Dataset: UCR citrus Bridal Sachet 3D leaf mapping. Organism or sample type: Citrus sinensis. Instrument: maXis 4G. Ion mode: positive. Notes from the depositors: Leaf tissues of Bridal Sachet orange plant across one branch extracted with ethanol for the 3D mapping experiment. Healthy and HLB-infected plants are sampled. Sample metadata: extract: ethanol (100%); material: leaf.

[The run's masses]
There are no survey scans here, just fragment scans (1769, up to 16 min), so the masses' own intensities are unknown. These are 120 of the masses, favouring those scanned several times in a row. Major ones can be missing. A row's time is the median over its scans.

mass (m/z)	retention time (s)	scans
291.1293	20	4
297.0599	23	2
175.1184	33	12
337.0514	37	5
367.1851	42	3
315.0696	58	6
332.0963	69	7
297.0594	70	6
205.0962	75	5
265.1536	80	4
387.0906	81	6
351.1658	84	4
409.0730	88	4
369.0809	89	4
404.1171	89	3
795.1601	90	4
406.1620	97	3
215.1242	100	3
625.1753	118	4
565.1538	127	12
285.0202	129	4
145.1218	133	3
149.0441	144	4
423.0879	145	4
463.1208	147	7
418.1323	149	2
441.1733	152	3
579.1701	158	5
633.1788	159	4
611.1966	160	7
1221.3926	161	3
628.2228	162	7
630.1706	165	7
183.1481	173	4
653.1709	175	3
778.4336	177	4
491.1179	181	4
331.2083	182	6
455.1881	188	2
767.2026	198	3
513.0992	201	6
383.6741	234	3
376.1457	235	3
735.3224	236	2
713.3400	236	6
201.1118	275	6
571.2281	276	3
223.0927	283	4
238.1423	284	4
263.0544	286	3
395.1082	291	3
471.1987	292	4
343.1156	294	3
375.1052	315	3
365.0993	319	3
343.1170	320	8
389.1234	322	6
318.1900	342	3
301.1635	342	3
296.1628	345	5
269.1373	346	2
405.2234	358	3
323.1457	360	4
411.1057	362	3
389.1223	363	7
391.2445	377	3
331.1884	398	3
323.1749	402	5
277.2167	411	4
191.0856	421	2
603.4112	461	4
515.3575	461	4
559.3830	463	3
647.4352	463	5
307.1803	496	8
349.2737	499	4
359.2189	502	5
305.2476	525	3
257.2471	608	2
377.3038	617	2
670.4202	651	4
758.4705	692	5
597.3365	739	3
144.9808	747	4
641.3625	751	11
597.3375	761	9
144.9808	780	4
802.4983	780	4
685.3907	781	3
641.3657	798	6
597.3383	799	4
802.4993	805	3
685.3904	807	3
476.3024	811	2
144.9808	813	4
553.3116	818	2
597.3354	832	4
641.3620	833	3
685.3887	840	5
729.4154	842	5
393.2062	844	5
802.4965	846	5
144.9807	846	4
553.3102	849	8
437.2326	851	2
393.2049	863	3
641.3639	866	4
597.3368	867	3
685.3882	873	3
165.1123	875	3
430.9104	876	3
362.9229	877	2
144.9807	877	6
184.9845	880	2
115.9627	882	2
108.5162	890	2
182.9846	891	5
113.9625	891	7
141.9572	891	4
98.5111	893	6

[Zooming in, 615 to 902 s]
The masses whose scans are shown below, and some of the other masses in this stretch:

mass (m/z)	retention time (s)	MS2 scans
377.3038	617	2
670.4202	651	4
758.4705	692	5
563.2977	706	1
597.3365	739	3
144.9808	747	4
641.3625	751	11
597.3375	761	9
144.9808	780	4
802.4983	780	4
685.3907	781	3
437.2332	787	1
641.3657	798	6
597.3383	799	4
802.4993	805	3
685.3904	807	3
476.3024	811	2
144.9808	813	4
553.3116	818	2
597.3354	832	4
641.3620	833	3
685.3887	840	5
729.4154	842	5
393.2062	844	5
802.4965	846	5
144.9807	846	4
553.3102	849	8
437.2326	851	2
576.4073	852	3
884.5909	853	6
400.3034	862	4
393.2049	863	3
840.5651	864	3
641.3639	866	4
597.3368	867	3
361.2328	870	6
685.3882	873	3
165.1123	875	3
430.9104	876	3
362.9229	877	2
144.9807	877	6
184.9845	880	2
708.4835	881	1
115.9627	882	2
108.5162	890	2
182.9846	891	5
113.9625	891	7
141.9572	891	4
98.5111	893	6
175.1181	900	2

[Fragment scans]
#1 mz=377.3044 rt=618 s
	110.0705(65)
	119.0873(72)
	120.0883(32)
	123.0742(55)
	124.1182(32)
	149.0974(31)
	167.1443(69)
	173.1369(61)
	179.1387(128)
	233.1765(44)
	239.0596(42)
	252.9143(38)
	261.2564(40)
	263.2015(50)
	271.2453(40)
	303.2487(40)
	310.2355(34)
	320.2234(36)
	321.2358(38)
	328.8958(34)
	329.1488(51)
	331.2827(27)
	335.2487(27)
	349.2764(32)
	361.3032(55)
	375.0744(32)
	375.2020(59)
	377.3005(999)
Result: Ion formula probably C24H41O3+. A better scan would help confirm this.

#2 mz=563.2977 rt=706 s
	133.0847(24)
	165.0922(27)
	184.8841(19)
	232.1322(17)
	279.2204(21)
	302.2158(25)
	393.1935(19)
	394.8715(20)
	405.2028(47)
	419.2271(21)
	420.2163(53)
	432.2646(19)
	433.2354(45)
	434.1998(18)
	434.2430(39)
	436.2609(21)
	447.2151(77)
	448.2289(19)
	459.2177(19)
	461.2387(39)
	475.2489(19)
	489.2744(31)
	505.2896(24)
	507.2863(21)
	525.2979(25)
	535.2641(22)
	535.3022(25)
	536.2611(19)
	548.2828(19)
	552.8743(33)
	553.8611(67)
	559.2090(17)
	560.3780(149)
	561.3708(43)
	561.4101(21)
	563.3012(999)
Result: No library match. Formula: undetermined. Losses from the precursor: CO to 535.3022, C2H4 to 535.2641.

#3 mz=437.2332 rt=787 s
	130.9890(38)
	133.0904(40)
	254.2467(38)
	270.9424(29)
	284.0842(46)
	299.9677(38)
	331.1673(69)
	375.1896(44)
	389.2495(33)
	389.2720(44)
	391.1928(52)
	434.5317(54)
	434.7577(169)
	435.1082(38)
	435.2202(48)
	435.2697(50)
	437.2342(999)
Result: The ion is C18H38NaO10+. This ion alone may not settle the call.

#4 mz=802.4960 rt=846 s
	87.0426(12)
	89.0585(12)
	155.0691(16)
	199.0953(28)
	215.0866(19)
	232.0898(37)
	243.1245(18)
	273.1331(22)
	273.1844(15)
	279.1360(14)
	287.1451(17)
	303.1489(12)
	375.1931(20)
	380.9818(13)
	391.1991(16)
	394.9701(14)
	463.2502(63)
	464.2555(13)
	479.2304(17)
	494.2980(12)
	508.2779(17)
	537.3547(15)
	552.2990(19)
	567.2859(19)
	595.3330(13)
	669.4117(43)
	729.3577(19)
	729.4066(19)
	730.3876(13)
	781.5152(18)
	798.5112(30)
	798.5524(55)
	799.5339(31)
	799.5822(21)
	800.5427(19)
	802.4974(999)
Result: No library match. Formula: undetermined. Fragments with one fitting formula: 89.0585 C4H9O2+, 87.0426 C4H7O2+. Commonly read as 89.0585 (polyethylene glycol unit), though other structures fit.

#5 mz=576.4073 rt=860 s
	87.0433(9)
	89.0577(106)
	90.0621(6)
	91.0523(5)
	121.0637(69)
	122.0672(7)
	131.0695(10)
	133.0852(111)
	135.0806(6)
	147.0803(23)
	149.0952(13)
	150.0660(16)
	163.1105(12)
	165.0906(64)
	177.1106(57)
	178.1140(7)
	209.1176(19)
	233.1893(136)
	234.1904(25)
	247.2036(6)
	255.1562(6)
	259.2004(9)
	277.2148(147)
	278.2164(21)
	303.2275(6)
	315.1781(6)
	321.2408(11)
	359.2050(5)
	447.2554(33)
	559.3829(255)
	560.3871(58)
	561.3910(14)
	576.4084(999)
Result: [M+NH4]+ of C30H54O9, probably Anapoe-X-114, CC(C)(C)CC(C)(C)c1ccc(OCCOCCOCCOCCOCCOCCOCCOCCO)cc1. Class: Benzene and substituted derivatives.
Ranked candidates for C30H54O9 [M+NH4]+:
- Anapoe-X-114, CC(C)(C)CC(C)(C)c1ccc(OCCOCCOCCOCCOCCOCCOCCOCCO)cc1 (0.74)
- CCCCCCCCc1ccc(OCCOCCOCCOCCOCCOCCOCCOCCO)cc1 (0.04)
- none of these (0.22)
Peak formulas, by exact mass:
- 121.0637: C8H9O+
- 131.0695: C6H11O3+
- 133.0852: C6H13O3+
- 147.0803: C10H11O+
- 149.0952: C10H13O+
- 163.1105: C11H15O+
- 165.0906: C10H13O2+
- 177.1106: C8H17O4+
- 209.1176: C12H17O3+
- 233.1893: C16H25O+
- 277.2148: C18H29O2+
- 447.2554: C22H39O9+ loss of C8H19N
- 559.3829: C30H55O9+ loss of NH3
- 576.4084: C30H58NO9+ (precursor)

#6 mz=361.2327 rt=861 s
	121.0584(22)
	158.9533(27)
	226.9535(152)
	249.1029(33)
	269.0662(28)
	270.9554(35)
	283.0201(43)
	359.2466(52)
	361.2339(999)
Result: Ion formula probably C20H34NaO4+. A better scan would help confirm this.

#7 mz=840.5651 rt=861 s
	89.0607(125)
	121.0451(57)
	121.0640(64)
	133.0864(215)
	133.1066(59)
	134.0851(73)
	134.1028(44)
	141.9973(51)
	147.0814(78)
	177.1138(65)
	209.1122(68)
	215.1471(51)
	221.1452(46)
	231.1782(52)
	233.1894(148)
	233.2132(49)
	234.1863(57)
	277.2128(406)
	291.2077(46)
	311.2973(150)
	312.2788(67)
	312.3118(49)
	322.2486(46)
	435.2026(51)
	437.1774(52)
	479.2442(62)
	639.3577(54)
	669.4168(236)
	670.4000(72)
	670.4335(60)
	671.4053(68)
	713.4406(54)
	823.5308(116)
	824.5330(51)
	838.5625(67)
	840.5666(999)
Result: Likely formula C42H78O15 ([M+NH4]+, ion C42H82NO15+). A better scan would help confirm this.
Ranked candidates for C42H78O15 [M+NH4]+:
- Triton X-100.14, CC(C)(C)CC(C)(C)c1ccc(OCCOCCOCCOCCOCCOCCOCCOCCOCCOCCOCCOCCOCCOCCO)cc1 (0.30)
- CCCCCCCCc1ccc(OCCOCCOCCOCCOCCOCCOCCOCCOCCOCCOCCOCCOCCOCCO)cc1 (0.09)
- none of these (0.61)
Peak formulas, by exact mass:
- 89.0607: C4H9O2+
- 121.0640: C8H9O+
- 133.0864: C6H13O3+
- 147.0814: C10H11O+
- 233.1894: C16H25O+
- 234.1863: C15H24NO+
- 277.2128: C18H29O2+
- 291.2077: C22H27+
- 479.2442: C22H39O11+
- 639.3577: C30H55O14+
- 670.4000: C31H60NO14+ loss of C11H22O
- 670.4335: C32H64NO13+ loss of C10H18O2
- 823.5308: C42H79O15+ loss of NH3

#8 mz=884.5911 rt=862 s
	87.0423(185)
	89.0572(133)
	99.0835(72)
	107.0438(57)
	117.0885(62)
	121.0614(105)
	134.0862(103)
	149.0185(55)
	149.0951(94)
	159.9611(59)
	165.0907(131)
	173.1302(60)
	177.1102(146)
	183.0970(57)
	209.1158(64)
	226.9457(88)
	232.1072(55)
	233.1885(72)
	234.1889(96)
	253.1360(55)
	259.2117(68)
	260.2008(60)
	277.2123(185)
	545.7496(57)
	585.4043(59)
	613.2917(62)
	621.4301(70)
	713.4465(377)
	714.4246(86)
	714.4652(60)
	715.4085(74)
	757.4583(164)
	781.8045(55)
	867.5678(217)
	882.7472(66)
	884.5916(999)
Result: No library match. Formula: undetermined. Losses from the precursor: NH3 to 867.5678. Fragments with one fitting formula: 87.0423 C4H7O2+.

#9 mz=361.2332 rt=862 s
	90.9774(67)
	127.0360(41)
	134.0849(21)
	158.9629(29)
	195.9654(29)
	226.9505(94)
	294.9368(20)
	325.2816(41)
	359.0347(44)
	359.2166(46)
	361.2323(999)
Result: Ion formula probably C20H34NaO4+. A better scan would help confirm this.

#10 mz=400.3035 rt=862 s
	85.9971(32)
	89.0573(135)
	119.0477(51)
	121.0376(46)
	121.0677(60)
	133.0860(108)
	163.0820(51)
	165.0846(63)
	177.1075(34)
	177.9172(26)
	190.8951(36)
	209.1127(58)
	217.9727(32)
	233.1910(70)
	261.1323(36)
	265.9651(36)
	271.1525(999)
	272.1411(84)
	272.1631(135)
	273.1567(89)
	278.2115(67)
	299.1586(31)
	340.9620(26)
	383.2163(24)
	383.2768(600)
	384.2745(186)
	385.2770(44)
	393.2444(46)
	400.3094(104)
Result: [M+NH4]+ of C22H38O5; best candidate, uncertain: Triton X-45(n=4), CC(C)(C)CC(C)(C)c1ccc(OCCOCCOCCOCCO)cc1. Class: Benzene and substituted derivatives.
Ranked candidates for C22H38O5 [M+NH4]+:
- Triton X-45(n=4), CC(C)(C)CC(C)(C)c1ccc(OCCOCCOCCOCCO)cc1 (0.65)
- CCCCCC(C)(C)c1ccc(OCCOCCOCCOCCO)cc1 (0.03)
- none of these (0.32)
Peak formulas, by exact mass:
- 119.0477: C8H7O+
- 271.1525: C14H23O5+ loss of C8H19N
- 383.2768: C22H39O5+ loss of NH3
- 384.2745: C21H38NO5+ loss of CH4

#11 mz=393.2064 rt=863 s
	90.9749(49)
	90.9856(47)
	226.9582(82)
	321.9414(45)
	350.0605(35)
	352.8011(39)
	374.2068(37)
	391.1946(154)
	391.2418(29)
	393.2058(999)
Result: The ion is C16H34NaO9+. This ion alone may not settle the call.

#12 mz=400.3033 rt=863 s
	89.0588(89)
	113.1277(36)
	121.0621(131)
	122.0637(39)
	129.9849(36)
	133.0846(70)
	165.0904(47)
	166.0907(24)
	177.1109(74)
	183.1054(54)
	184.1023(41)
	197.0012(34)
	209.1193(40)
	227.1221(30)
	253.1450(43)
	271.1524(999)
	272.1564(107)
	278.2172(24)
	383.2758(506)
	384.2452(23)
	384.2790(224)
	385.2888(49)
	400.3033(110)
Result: The ion is C22H42NO5+. A better scan would help confirm this.
Peak formulas, by exact mass:
- 165.0904: C10H13O2+
- 271.1524: C14H23O5+ loss of C8H19N
- 383.2758: C22H39O5+ loss of NH3
- 400.3033: C22H42NO5+ (precursor)

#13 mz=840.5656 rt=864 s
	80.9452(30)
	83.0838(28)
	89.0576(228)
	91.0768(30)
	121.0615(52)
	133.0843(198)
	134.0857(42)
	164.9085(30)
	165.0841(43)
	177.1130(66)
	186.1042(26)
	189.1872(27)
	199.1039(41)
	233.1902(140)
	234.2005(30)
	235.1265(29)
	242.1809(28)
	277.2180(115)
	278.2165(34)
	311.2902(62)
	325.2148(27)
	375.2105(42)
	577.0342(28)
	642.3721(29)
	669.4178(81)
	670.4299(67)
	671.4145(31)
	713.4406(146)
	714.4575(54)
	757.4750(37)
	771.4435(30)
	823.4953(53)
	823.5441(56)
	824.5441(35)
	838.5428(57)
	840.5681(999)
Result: The ion is C42H82NO15+. A better scan would help confirm this.

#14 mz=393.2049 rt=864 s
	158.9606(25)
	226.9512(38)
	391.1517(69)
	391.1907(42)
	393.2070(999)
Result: Ion formula probably C16H34NaO9+. This ion alone may not settle the call.

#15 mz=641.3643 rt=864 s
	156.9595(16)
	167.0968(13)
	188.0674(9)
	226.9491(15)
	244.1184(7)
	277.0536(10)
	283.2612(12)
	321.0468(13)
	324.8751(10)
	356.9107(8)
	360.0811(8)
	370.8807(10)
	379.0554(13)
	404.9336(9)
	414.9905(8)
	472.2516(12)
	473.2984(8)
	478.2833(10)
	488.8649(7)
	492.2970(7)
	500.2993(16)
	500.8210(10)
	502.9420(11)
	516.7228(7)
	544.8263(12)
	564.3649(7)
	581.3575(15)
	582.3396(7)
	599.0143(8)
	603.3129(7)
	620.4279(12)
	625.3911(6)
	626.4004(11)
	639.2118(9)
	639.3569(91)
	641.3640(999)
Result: The ion is C32H58KO10+. This ion alone may not settle the call.

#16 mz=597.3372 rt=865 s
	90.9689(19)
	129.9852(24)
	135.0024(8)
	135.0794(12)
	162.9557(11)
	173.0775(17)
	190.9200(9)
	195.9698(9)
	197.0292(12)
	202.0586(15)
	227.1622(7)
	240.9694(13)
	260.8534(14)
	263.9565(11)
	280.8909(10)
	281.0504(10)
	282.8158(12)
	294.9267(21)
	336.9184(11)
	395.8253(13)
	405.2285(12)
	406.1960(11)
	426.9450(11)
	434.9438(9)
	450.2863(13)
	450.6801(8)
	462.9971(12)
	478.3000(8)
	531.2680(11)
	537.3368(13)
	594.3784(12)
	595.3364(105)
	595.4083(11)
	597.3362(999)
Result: The ion is C30H54KO9+. This ion alone may not settle the call.

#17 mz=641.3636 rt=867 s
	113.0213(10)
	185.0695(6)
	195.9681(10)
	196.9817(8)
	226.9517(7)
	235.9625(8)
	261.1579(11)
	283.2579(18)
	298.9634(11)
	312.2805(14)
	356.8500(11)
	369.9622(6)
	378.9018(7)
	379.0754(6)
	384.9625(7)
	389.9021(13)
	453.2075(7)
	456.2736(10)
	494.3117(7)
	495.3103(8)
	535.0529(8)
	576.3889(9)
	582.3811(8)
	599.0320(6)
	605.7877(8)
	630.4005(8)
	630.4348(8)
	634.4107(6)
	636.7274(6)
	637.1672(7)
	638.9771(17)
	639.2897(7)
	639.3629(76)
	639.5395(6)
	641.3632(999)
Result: The ion is C32H58KO10+. This ion alone may not settle the call.

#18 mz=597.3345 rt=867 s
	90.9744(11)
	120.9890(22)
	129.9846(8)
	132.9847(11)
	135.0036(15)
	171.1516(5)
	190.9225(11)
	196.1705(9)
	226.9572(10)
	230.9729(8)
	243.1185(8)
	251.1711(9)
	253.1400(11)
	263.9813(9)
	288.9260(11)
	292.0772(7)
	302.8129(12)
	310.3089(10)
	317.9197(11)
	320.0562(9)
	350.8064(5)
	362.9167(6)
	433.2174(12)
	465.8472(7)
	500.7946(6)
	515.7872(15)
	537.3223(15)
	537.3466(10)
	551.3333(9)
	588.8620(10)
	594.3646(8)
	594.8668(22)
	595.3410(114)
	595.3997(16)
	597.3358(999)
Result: The ion is C30H54KO9+. This ion alone may not settle the call.

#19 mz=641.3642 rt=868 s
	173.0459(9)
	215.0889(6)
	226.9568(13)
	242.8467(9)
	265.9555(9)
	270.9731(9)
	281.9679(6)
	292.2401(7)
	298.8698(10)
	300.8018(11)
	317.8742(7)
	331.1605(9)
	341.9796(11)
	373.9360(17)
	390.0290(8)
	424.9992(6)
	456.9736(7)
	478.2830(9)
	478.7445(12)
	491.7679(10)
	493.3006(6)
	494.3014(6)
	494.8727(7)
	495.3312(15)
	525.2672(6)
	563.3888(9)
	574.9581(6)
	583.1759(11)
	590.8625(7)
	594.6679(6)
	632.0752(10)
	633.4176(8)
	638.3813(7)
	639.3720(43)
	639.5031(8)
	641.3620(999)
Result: The ion is C32H58KO10+. This ion alone may not settle the call.

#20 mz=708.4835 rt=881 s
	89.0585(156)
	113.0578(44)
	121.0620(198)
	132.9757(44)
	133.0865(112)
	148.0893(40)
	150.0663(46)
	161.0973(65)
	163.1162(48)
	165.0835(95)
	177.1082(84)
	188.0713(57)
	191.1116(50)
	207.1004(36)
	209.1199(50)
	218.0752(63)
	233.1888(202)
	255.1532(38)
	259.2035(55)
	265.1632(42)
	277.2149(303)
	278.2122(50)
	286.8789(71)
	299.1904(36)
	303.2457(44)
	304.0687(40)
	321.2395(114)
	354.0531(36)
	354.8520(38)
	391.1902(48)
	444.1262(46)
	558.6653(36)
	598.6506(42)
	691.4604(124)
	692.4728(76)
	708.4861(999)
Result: Likely formula C36H66O12 ([M+NH4]+, ion C36H70NO12+). A better scan would help confirm this.
Ranked candidates for C36H66O12 [M+NH4]+:
- Octoxynol-11, CC(C)(C)CC(C)(C)c1ccc(OCCOCCOCCOCCOCCOCCOCCOCCOCCOCCOCCO)cc1 (0.25)
- CCCCCCCCc1ccc(OCCOCCOCCOCCOCCOCCOCCOCCOCCOCCOCCO)cc1 (0.24)
- none of these (0.51)
Peak formulas, by exact mass:
- 89.0585: C4H9O2+
- 113.0578: C6H9O2+
- 132.9757: C3HO6+
- 133.0865: C6H13O3+
- 188.0713: C11H10NO2+
- 207.1004: C12H15O3+
- 233.1888: C16H25O+
- 259.2035: C18H27O+
- 265.1632: C12H25O6+
- 277.2149: C18H29O2+
- 278.2122: C17H28NO2+
- 321.2395: C20H33O3+
- 691.4604: C36H67O12+ loss of NH3
- 708.4861: C36H70NO12+ (precursor)

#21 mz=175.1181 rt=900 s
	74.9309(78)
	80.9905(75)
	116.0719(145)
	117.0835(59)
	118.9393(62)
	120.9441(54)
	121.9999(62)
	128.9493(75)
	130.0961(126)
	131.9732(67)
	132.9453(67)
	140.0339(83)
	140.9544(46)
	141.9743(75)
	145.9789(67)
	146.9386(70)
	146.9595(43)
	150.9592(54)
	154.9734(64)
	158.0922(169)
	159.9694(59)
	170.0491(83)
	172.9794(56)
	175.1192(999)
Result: Ion formula probably C6H15N4O2+. A better scan would help confirm this.

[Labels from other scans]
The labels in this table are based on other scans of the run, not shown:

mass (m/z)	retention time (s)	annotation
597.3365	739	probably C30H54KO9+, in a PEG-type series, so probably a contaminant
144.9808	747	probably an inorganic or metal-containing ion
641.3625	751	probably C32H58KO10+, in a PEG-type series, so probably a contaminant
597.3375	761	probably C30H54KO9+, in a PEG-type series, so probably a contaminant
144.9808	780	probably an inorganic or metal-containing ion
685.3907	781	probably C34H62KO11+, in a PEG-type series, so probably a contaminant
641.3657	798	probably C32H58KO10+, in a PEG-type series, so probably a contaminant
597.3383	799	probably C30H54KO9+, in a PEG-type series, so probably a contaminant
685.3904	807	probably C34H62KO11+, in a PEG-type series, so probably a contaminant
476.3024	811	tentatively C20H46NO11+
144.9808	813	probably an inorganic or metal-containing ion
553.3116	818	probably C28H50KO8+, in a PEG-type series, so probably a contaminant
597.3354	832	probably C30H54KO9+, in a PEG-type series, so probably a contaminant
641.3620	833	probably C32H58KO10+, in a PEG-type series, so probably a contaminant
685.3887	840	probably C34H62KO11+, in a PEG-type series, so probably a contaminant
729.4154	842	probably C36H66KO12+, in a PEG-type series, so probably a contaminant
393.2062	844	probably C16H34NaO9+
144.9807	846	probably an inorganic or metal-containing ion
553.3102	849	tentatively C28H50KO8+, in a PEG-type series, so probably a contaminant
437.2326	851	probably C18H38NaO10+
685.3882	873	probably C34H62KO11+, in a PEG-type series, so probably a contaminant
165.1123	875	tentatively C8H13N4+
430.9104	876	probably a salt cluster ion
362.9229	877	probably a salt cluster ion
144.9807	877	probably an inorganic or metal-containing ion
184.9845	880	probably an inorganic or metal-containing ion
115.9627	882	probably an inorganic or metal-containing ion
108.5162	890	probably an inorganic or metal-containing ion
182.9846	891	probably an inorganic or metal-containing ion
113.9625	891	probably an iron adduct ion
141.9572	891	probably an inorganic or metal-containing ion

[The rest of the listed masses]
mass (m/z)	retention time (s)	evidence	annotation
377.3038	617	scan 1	tentatively C24H41O3+
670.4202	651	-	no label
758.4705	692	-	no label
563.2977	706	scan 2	no label
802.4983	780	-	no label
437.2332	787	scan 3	probably C18H38NaO10+
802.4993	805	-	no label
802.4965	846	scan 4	no label
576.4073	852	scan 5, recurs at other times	likely Anapoe-X-114, C30H54O9 [M+NH4]+, usually a lab contaminant (perhaps background, or a peak's tail)
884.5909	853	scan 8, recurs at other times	no label (perhaps background, or a peak's tail)
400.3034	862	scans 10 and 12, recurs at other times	tentatively Triton X-45(n=4), C22H38O5 [M+NH4]+, usually a lab contaminant (perhaps background, or a peak's tail)
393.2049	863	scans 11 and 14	probably C16H34NaO9+
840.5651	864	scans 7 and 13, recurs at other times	probably C42H78O15 [M+NH4]+ (perhaps background, or a peak's tail)
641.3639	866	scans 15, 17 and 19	probably C32H58KO10+, in a PEG-type series, so probably a contaminant
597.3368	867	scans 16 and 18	probably C30H54KO9+, in a PEG-type series, so probably a contaminant
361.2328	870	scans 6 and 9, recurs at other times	tentatively C20H34NaO4+ (perhaps background, or a peak's tail)
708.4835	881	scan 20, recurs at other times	probably C36H66O12 [M+NH4]+ (perhaps background, or a peak's tail)
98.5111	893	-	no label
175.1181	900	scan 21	tentatively C6H15N4O2+